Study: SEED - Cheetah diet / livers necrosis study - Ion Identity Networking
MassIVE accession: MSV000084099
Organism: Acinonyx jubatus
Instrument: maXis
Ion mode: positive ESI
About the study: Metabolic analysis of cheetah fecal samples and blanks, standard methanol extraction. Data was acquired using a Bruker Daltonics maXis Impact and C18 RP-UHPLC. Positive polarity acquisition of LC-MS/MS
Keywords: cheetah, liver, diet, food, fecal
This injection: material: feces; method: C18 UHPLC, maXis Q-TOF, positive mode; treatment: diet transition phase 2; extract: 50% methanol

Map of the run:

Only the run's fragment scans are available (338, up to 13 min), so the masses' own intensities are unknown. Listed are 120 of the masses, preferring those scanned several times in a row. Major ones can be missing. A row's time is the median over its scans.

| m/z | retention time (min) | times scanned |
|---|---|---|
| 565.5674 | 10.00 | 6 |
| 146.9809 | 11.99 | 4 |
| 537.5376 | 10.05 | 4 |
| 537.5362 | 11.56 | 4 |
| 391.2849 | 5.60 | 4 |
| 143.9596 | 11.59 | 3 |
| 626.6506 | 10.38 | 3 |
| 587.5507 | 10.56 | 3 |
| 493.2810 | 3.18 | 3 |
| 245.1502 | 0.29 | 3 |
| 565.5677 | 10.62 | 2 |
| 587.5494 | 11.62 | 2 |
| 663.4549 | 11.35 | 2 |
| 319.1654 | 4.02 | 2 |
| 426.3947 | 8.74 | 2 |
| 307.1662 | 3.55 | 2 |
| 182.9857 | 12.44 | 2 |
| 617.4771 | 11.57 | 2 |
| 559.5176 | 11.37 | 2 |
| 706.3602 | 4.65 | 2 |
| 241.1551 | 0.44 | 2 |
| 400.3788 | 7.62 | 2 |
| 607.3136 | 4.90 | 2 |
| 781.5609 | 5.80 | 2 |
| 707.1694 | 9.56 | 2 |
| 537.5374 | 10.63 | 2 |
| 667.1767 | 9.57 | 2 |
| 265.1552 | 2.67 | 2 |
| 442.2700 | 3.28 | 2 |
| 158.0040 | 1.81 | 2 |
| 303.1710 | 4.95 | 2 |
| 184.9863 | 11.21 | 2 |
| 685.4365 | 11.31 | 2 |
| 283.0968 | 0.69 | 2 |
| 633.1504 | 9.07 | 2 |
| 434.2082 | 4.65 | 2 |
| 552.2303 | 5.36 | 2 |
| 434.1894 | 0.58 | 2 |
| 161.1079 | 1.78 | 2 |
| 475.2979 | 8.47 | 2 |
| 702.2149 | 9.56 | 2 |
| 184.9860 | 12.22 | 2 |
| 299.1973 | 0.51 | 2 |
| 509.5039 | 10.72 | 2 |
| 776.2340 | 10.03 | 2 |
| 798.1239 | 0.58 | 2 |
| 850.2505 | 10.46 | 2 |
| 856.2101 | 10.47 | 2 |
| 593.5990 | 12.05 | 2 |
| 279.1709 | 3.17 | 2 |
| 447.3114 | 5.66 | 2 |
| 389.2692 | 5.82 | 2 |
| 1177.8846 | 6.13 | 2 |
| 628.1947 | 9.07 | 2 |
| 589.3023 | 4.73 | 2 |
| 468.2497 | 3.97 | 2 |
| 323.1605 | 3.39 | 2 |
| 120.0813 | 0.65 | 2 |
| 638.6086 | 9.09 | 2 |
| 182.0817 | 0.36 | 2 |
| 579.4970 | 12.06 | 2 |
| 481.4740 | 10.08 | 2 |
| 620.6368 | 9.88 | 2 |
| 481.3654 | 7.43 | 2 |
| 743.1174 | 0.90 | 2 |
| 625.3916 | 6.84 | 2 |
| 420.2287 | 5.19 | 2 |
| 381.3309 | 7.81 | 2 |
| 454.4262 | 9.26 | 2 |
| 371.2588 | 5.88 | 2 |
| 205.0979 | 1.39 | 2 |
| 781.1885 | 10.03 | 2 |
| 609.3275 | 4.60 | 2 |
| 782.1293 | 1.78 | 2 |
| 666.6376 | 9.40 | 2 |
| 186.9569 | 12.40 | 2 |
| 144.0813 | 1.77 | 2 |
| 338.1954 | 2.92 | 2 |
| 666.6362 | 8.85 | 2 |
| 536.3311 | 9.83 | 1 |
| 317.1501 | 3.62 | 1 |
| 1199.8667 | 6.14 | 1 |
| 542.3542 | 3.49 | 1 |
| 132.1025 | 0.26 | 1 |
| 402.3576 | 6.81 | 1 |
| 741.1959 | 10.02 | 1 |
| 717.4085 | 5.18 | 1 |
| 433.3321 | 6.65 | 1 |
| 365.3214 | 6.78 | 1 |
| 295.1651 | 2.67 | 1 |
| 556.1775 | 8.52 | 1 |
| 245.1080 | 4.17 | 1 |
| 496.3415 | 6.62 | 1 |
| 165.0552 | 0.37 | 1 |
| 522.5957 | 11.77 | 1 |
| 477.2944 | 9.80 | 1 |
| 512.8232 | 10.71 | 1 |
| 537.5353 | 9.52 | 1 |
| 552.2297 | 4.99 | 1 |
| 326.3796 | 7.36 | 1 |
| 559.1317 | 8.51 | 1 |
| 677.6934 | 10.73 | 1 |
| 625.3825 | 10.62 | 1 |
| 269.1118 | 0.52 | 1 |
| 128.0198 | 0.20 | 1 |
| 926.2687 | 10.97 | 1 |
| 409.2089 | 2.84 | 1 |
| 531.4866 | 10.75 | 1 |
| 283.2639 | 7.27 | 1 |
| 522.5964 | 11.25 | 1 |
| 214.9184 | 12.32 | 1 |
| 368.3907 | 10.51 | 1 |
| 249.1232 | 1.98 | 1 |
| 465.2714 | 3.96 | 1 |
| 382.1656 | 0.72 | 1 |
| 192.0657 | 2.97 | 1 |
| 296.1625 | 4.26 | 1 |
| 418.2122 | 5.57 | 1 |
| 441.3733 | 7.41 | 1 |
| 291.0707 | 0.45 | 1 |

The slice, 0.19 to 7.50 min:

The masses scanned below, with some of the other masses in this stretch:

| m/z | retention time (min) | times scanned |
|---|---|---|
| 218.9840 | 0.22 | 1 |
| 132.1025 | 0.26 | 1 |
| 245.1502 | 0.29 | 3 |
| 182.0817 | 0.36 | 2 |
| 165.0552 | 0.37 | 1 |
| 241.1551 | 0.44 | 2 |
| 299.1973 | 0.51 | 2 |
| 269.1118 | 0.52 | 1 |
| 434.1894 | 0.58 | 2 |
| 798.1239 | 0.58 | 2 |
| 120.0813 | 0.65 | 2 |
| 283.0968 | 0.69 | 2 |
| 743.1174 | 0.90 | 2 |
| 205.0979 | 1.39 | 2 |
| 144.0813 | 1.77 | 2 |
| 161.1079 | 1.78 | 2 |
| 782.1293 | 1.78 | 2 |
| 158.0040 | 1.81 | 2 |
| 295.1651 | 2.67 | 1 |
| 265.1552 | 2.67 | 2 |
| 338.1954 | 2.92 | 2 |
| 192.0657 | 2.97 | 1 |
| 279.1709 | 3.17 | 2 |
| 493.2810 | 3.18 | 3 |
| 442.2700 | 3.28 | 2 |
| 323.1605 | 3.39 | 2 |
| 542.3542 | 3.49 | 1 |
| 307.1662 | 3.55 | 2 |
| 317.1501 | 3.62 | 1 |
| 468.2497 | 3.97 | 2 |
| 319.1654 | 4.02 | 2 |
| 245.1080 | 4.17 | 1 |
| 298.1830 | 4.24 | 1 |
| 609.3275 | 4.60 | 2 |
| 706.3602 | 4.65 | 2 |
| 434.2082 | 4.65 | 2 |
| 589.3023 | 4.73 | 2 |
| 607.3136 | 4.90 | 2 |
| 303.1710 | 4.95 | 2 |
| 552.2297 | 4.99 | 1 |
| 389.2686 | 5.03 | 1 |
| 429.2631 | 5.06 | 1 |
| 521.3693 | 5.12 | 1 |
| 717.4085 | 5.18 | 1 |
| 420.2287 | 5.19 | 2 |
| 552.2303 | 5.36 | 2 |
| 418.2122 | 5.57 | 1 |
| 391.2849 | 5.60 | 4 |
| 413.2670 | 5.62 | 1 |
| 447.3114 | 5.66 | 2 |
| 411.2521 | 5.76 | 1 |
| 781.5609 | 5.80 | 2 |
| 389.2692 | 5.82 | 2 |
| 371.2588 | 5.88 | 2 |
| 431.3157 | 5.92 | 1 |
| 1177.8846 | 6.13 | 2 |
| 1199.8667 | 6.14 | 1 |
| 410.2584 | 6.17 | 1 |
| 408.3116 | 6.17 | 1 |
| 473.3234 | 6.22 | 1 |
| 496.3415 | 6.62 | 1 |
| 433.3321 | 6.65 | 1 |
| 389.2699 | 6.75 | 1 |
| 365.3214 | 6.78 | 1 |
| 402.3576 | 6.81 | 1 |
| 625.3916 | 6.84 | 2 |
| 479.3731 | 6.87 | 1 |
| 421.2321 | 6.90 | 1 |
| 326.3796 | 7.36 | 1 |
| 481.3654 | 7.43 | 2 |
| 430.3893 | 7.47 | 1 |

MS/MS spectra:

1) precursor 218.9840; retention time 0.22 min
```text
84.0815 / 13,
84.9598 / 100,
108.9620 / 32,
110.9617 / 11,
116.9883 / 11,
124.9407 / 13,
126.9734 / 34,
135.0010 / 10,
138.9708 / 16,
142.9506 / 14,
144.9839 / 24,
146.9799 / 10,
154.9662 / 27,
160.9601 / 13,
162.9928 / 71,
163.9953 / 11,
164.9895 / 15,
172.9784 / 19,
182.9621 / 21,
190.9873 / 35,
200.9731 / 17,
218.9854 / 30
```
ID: Reads as inorganic or metal-containing ion.

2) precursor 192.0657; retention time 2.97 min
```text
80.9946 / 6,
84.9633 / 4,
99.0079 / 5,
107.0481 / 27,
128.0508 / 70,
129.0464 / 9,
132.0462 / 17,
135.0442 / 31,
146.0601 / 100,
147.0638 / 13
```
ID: Likely (2-oxo-2,3-dihydro-1H-indol-3-yl)acetic acid, O=C(O)CC1C(O)=Nc2ccccc21 (C10H9NO3, [M+H]+). Class: Indoles and derivatives.
Peak assignments: 99.0079: C4H3O3+; 128.0508: C9H6N+; 135.0442: C8H7O2+; 146.0601: C9H8NO+
Structure candidates for C10H9NO3 [M+H]+, most likely first: (2-oxo-2,3-dihydro-1H-indol-3-yl)acetic acid, O=C(O)CC1C(O)=Nc2ccccc21, p=85%; something else, p=15%

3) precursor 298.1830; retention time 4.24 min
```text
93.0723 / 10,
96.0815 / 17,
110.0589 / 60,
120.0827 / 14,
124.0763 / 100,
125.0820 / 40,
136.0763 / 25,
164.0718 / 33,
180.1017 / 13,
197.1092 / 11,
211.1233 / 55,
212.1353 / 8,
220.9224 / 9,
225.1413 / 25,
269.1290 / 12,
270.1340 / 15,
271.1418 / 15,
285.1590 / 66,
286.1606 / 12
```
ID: Low-mass fragments fit 136.0763 C8H10NO+, 124.0763 C7H10NO+, 96.0815 C6H10N+.

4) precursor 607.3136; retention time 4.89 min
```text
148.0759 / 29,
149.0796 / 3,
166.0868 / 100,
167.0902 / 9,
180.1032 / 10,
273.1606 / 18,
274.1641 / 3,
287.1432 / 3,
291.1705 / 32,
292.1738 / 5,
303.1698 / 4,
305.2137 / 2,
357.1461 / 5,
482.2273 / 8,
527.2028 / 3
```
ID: Ion C33H43N4O7+, likely [M+H]+ of C33H42N4O7; structure open.
Peak assignments: 148.0759: C9H10NO+; 166.0868: C9H12NO2+; 180.1032: C10H14NO2+; 273.1606: C16H21N2O2+; 291.1705: C16H23N2O3+; 357.1461: C19H21N2O5+

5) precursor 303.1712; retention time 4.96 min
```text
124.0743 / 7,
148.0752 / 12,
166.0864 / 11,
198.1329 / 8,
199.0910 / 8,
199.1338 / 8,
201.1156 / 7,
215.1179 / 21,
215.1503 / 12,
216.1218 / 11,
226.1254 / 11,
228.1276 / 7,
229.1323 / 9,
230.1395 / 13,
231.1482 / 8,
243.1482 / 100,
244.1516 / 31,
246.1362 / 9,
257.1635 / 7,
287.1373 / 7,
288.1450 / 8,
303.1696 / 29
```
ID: Ion formula C17H23N2O3+; adduct and structure open. A better scan would help confirm this.

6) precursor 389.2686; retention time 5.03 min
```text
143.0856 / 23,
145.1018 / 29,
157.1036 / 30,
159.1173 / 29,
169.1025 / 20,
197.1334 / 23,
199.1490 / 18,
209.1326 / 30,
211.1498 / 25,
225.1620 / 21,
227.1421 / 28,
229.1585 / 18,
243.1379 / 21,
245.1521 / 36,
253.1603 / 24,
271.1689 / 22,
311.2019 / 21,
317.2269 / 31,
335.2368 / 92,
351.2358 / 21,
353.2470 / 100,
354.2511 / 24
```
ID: Ion formula C24H37O4+; adduct and structure open.
Peak assignments: 143.0856: C11H11+; 145.1018: C11H13+; 159.1173: C12H15+; 169.1025: C13H13+; 197.1334: C15H17+; 199.1490: C15H19+; 209.1326: C16H17+; 211.1498: C16H19+; 243.1379: C16H19O2+; 311.2019: C21H27O2+; 317.2269: C24H29+; 335.2368: C24H31O+

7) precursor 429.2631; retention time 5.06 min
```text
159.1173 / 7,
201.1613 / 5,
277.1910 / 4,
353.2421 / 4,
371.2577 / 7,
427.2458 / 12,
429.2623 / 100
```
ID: Tentative composition C24H38NaO5+.

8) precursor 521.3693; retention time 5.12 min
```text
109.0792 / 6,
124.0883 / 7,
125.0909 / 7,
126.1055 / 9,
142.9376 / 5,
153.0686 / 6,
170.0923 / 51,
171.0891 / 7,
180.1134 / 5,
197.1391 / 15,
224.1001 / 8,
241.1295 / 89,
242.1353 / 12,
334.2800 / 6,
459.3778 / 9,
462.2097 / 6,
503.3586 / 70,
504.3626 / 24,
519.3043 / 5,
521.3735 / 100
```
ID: Ion C28H49N4O5+, likely [M+H]+ of C28H48N4O5; structure open. A better scan would help confirm this.
Peak assignments: 124.0883: C6H10N3+; 170.0923: C7H12N3O2+; 171.0891: C6H11N4O2+; 180.1134: C9H14N3O+; 241.1295: C10H17N4O3+; 521.3735: precursor
Structure candidates for C28H48N4O5 [M+H]+, most likely first: CCCCCCC(O)CC=CCCCCCCCC(=O)NCCC(=O)NC(Cc1cncn1C)C(=O)O (in silico), p=13%; something else, p=87%

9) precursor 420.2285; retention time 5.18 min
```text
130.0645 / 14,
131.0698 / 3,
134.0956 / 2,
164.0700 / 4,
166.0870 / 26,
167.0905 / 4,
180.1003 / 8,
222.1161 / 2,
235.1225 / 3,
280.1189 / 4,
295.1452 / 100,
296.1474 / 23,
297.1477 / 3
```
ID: Tentative composition C25H30N3O3+. Another ion of the same compound would help confirm this.
Peak assignments: 166.0870: C9H12NO2+; 295.1452: C18H19N2O2+

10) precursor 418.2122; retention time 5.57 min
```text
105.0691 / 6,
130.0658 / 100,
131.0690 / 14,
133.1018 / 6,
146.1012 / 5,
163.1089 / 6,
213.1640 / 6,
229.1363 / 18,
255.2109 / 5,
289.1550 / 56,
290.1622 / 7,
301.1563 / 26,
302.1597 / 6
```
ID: Ion C25H28N3O3+, likely [M+H]+ of C25H27N3O3; structure open.
Peak assignments: 130.0658: C9H8N+; 133.1018: C10H13+; 163.1089: C6H15N2O3+; 213.1640: C16H21+; 289.1550: C16H21N2O3+; 301.1563: C17H21N2O3+

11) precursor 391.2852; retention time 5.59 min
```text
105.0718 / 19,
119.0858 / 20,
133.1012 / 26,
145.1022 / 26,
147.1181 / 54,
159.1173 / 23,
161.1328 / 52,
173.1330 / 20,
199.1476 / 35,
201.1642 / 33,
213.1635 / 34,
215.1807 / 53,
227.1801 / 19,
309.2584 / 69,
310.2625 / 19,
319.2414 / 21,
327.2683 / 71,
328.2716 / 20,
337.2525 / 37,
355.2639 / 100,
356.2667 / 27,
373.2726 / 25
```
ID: Neutral formula C24H38O4 ([M+H]+); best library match 12-Ketolithocholic acid, SMILES CC(CCC(=O)O)C1CCC2C3CCC4CC(O)CCC4(C)C3CC(=O)C12C. Stereochemistry is not determined.
Peak assignments: 119.0858: C9H11+; 133.1012: C10H13+; 145.1022: C11H13+; 147.1181: C11H15+; 159.1173: C12H15+; 161.1328: C12H17+; 173.1330: C13H17+; 201.1642: C15H21+; 215.1807: C16H23+; 227.1801: C17H23+; 309.2584: C23H33+; 327.2683: C23H35O+; 337.2525: C24H33O+; 355.2639: C24H35O2+

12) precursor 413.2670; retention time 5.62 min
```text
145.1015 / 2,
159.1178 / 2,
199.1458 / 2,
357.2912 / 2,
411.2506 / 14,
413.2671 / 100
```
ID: Comes out with scan 11, and together they fit one molecule, C24H38O4, as [M+H]+ there and [M+Na]+ here. So this ion is probably C24H38NaO4+.

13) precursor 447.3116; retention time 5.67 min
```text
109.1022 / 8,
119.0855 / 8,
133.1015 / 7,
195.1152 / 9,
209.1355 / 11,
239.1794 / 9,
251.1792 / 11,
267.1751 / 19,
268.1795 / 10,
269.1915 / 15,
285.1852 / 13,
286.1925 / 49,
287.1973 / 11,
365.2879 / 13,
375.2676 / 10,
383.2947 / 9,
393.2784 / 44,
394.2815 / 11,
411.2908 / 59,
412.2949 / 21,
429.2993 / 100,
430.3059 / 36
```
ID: Tentative composition C27H43O5+. Another ion of the same compound would help confirm this.

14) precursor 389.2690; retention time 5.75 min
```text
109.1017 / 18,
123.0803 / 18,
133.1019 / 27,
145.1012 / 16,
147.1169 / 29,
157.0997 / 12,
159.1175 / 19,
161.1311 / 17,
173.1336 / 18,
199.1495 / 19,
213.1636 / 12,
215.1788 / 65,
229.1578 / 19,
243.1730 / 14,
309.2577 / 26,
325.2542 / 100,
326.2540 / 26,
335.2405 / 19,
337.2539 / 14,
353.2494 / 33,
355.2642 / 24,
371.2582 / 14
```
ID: [M+H]+ of C24H36O4; a weak lead is 3,12-Diketocholanic acid, CC(CCC(=O)O)C1CCC2C3CCC4CC(=O)CCC4(C)C3CC(=O)C12C or something close to it.
Peak assignments: 109.1017: C8H13+; 123.0803: C8H11O+; 133.1019: C10H13+; 145.1012: C11H13+; 147.1169: C11H15+; 159.1175: C12H15+; 173.1336: C13H17+; 199.1495: C15H19+; 309.2577: C23H33+; 325.2542: C23H33O+; 353.2494: C24H33O2+; 371.2582: C24H35O3+
Structure candidates for C24H36O4 [M+H]+, most likely first: 3,12-Diketocholanic acid, CC(CCC(=O)O)C1CCC2C3CCC4CC(=O)CCC4(C)C3CC(=O)C12C, p=40%; 7,12-Dioxo-5beta-cholan-24-oic acid, CC(CCC(=O)O)C1CCC2C3C(=O)CC4CCCCC4(C)C3CC(=O)C12C, p=4%; something else, p=56%

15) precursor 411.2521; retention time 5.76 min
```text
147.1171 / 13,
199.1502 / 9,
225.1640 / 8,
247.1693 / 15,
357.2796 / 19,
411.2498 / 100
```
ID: Elutes with scan 14, and the two masses fit one molecule, C24H36O4, as [M+H]+ there and [M+Na]+ here. That would make the ion C24H36NaO4+.
Peak assignments: 147.1171: C11H15+; 225.1640: C17H21+; 247.1693: C16H23O2+; 411.2498: precursor

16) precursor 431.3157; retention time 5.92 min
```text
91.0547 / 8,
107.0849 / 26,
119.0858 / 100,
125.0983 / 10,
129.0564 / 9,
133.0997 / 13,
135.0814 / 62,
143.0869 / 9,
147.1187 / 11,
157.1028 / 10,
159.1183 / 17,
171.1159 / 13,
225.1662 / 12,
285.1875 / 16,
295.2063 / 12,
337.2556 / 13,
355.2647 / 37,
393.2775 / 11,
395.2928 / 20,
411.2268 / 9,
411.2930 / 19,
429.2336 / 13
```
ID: Ion formula C27H43O4+; adduct and structure open. A better scan would help confirm this.
Peak assignments: 91.0547: C7H7+; 119.0858: C9H11+; 135.0814: C9H11O+; 143.0869: C11H11+; 159.1183: C12H15+; 355.2647: C24H35O2+
Structure candidates, most likely first: CC(CCCC(C)C1CCC2C3C(O)CC4CC(O)C(O)CC4(C)C3CC(O)C12C)C(=O)O as [M+H-2H2O]+, p=12%; CC1=C(CCC(C)CO)OC2CC3C4CCC5CC(O)CCC5(C)C4CC(=O)C3(C)C12 as [M+H]+, p=5%; something else, p=83%

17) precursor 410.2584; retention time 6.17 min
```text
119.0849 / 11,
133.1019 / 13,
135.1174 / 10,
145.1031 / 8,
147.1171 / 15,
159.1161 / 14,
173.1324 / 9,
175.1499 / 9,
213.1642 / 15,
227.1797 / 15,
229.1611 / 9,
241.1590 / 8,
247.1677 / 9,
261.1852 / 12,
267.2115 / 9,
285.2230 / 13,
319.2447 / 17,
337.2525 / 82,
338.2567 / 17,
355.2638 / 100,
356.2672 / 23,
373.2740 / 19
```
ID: Low-mass fragments fit 173.1324 C13H17+, 147.1171 C11H15+, 135.1174 C10H15+, 133.1019 C10H13+.

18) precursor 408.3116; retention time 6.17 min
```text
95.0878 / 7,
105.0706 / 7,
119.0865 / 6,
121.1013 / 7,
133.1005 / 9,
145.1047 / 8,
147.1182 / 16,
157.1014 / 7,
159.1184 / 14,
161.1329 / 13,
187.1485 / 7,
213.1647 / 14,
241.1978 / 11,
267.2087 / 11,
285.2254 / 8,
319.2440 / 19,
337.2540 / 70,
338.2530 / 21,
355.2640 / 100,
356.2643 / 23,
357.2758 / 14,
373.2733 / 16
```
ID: [M+NH4]+ of C24H38O4; a weak lead is 7alpha-hydroxy-3-oxo-5beta-cholan-24-oate, CC(CCC(=O)O)C1CCC2C3C(O)CC4CC(=O)CCC4(C)C3CCC12C or something close to it.
Peak assignments: 105.0706: C8H9+; 119.0865: C9H11+; 121.1013: C9H13+; 147.1182: C11H15+; 157.1014: C12H13+; 159.1184: C12H15+; 161.1329: C12H17+; 187.1485: C14H19+; 213.1647: C16H21+; 319.2440: C24H31+; 337.2540: C24H33O+; 355.2640: C24H35O2+
Structure candidates for C24H38O4 [M+NH4]+, most likely first: 7alpha-hydroxy-3-oxo-5beta-cholan-24-oate, CC(CCC(=O)O)C1CCC2C3C(O)CC4CC(=O)CCC4(C)C3CCC12C, p=40%; 12alpha-hydroxy-3-oxo-5beta-cholan-24-oate, CC(CCC(=O)O)C1CCC2C3CCC4CC(=O)CCC4(C)C3CC(O)C12C, p=24%; 3beta-Hydroxy-11-oxo-5beta-cholan-24-oic Acid, CC(CCC(=O)O)C1CCC2C3CCC4CC(O)CCC4(C)C3C(=O)CC12C, p=6%; CC(CCC(=O)O)C1CCC2C3CC(=O)C4CC(O)CCC4(C)C3CCC12C, p=5%; something else, p=25%

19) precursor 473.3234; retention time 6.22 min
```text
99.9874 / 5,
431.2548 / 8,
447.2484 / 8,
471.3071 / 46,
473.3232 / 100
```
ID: Ion formula C27H46NaO5+; adduct and structure open. A better scan would help confirm this.

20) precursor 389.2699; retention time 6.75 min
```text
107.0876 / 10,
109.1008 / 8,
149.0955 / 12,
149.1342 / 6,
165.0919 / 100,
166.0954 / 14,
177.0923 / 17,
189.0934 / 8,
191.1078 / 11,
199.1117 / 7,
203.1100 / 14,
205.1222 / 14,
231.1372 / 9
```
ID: Tentative composition C24H37O4+. Another ion of the same compound would help confirm this.
Peak assignments: 109.1008: C8H13+; 165.0919: C10H13O2+; 177.0923: C11H13O2+; 191.1078: C12H15O2+; 199.1117: C14H15O+; 205.1222: C13H17O2+

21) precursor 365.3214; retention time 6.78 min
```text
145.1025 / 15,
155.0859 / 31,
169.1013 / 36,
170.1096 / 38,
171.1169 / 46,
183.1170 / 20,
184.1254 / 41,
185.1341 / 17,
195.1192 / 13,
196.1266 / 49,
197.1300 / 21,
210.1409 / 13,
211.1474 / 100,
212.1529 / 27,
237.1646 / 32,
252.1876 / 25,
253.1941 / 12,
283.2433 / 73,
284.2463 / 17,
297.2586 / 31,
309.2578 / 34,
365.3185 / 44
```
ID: Tentative composition C27H41+.
Peak assignments: 145.1025: C11H13+; 155.0859: C12H11+; 169.1013: C13H13+; 170.1096: C13H14+•; 171.1169: C13H15+; 183.1170: C14H15+; 184.1254: C14H16+•; 185.1341: C14H17+; 210.1409: C16H18+•; 237.1646: C18H21+; 252.1876: C19H24+•; 283.2433: C21H31+; 297.2586: C22H33+; 309.2578: C23H33+; 365.3185: precursor
Structure candidates, most likely first: Cc1cc2c(c3c1C(C(C)CCCC(C)C)CC3)CCC1CC(O)CCC21C as [M+H-H2O]+, p=9%; Cc1c2c(cc3c1CCC1(C)C3CCC1C(C)CCCC(C)C)C=CCC2 as [M+H]+, p=5%; something else, p=86%

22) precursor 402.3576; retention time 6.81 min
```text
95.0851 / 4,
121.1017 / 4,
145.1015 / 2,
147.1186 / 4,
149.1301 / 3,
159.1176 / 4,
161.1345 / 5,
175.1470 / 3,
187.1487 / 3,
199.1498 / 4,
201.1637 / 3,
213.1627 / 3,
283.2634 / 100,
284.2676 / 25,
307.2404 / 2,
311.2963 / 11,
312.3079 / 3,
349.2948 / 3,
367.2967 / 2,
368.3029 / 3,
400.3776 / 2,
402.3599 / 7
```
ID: Tentative composition C23H48NO4+.
Peak assignments: 121.1017: C9H13+; 159.1176: C12H15+; 283.2634: C18H35O2+; 311.2963: C20H39O2+; 402.3599: precursor

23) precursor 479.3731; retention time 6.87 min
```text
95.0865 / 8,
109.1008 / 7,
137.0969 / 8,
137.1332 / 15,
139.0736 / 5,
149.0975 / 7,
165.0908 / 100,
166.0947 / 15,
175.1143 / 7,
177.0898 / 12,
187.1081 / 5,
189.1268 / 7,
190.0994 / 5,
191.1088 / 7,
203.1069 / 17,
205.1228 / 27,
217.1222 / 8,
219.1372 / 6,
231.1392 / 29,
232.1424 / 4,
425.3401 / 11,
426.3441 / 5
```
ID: Tentative composition C29H51O5+. Another ion of the same compound would help confirm this.
Peak assignments: 95.0865: C7H11+; 109.1008: C8H13+; 137.0969: C9H13O+; 137.1332: C10H17+; 149.0975: C10H13O+; 165.0908: C10H13O2+; 203.1069: C13H15O2+; 205.1228: C13H17O2+; 217.1222: C14H17O2+; 231.1392: C15H19O2+

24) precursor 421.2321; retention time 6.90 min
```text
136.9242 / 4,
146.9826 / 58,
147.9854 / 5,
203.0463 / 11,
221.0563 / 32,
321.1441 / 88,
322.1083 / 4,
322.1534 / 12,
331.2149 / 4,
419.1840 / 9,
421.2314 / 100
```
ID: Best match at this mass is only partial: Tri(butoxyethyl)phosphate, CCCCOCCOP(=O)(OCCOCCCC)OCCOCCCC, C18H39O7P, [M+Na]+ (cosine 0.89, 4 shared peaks).

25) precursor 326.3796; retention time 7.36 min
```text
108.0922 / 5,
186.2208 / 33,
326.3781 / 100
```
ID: Ion formula C22H48N+; adduct and structure open. A better scan would help confirm this.

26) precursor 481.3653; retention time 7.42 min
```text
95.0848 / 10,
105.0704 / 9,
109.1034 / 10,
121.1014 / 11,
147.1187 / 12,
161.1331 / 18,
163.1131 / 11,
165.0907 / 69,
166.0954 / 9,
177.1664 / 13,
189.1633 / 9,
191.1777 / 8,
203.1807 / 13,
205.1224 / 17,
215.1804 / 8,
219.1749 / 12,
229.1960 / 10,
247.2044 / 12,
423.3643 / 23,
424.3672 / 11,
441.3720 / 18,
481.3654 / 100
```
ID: Ion C30H50NaO3+, likely [M+Na]+ of C30H50O3; structure open. A better scan would help confirm this.
Peak assignments: 105.0704: C8H9+; 121.1014: C9H13+; 161.1331: C12H17+; 163.1131: C11H15O+; 203.1807: C15H23+; 205.1224: C13H17O2+; 215.1804: C16H23+; 219.1749: C15H23O+; 229.1960: C17H25+; 247.2044: C15H28NaO+; 423.3643: C30H47O+; 481.3654: precursor

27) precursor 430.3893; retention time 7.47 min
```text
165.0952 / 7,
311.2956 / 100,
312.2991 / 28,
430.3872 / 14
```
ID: Ion formula C25H52NO4+; adduct and structure open. A better scan would help confirm this.
Peak assignments: 311.2956: C20H39O2+; 430.3872: precursor

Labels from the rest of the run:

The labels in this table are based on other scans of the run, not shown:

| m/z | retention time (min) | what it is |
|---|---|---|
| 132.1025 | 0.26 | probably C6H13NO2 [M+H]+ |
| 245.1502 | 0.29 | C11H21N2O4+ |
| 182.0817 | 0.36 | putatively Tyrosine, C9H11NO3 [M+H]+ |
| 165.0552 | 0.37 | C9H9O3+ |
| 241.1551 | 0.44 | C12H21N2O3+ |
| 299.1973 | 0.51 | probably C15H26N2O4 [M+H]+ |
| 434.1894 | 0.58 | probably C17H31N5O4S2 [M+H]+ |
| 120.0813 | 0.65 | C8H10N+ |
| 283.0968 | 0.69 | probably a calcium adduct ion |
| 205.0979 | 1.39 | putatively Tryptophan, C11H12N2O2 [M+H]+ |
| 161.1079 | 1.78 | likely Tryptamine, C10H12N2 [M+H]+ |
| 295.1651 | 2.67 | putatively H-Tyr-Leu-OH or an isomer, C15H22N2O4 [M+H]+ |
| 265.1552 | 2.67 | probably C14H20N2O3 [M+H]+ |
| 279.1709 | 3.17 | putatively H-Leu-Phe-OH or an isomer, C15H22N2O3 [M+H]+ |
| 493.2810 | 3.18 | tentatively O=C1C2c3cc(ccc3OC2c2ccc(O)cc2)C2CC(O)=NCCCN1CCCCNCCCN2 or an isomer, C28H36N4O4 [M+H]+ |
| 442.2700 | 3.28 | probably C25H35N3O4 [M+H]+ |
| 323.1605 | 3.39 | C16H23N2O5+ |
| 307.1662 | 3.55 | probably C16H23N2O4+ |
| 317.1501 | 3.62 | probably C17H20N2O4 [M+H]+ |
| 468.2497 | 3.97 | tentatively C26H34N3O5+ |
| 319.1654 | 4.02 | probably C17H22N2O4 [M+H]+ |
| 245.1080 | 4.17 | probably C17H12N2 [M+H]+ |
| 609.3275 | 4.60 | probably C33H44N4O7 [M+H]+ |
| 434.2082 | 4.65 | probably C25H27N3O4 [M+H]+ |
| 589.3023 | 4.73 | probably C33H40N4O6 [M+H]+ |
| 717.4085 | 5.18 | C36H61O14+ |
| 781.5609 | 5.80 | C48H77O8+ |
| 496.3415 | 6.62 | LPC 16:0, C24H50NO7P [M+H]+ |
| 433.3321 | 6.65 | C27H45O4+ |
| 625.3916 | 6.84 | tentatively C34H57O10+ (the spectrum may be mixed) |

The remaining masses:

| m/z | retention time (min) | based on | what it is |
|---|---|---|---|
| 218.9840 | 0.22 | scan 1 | probably an inorganic or metal-containing ion |
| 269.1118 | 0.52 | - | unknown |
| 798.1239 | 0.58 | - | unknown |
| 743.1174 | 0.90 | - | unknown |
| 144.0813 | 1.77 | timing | probably [M+H-NH3]+ of the molecule that gives 161.1079 (likely Tryptamine) |
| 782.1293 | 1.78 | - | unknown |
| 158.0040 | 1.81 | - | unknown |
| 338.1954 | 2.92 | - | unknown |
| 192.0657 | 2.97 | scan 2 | likely (2-oxo-2,3-dihydro-1H-indol-3-yl)acetic acid, C10H9NO3 [M+H]+ |
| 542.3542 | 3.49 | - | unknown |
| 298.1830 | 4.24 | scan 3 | unknown |
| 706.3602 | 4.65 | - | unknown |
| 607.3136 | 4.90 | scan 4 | probably C33H42N4O7 [M+H]+ |
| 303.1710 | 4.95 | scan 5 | probably C17H23N2O3+ |
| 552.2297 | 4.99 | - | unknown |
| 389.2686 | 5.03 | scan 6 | C24H37O4+ |
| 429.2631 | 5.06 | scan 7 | tentatively C24H38NaO5+ |
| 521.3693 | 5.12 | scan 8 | probably C28H48N4O5 [M+H]+ |
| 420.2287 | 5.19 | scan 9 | tentatively C25H30N3O3+ |
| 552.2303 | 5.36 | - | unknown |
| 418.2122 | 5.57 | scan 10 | probably C25H27N3O3 [M+H]+ |
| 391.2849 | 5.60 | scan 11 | putatively 12-Ketolithocholic acid, C24H38O4 [M+H]+ |
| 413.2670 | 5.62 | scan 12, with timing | probably [M+Na]+ of the molecule that gives 391.2849 (putatively 12-Ketolithocholic acid) |
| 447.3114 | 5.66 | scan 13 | tentatively C27H43O5+ |
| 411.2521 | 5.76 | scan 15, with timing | probably [M+Na]+ of the molecule that gives 389.2692 (tentatively 3,12-Diketocholanic acid or an isomer) |
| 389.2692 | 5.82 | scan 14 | tentatively 3,12-Diketocholanic acid or an isomer, C24H36O4 [M+H]+ |
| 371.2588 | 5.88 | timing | probably [M+H-H2O]+ of the molecule that gives 389.2692 (tentatively 3,12-Diketocholanic acid or an isomer) |
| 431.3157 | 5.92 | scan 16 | probably C27H43O4+ |
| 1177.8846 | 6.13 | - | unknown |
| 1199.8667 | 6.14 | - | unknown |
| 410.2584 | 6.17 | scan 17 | unknown |
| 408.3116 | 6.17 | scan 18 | tentatively 7alpha-hydroxy-3-oxo-5beta-cholan-24-oate or an isomer, C24H38O4 [M+NH4]+ |
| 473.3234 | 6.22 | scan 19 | probably C27H46NaO5+ |
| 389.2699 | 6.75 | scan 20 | tentatively C24H37O4+ |
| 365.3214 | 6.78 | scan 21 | tentatively C27H41+ |
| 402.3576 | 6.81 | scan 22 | tentatively C23H48NO4+ |
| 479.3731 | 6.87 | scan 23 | tentatively C29H51O5+ |
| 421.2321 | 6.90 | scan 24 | unknown |
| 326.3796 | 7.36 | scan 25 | probably C22H48N+ |
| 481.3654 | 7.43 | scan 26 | probably C30H50O3 [M+Na]+ |
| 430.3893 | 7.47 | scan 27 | probably C25H52NO4+ |

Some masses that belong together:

- At 1.78 min, 2 masses probably come from one molecule, likely Tryptamine (C10H12N2): 161.1079 [M+H]+ and 144.0813 [M+H-NH3]+.
- At 5.60 min, 2 masses probably come from one molecule, putatively 12-Ketolithocholic acid (C24H38O4): 391.2849 [M+H]+ and 413.2670 [M+Na]+.
- At 5.82 min, 3 masses probably come from one molecule, tentatively 3,12-Diketocholanic acid or an isomer (C24H36O4): 389.2692 [M+H]+, 411.2521 [M+Na]+ and 371.2588 [M+H-H2O]+.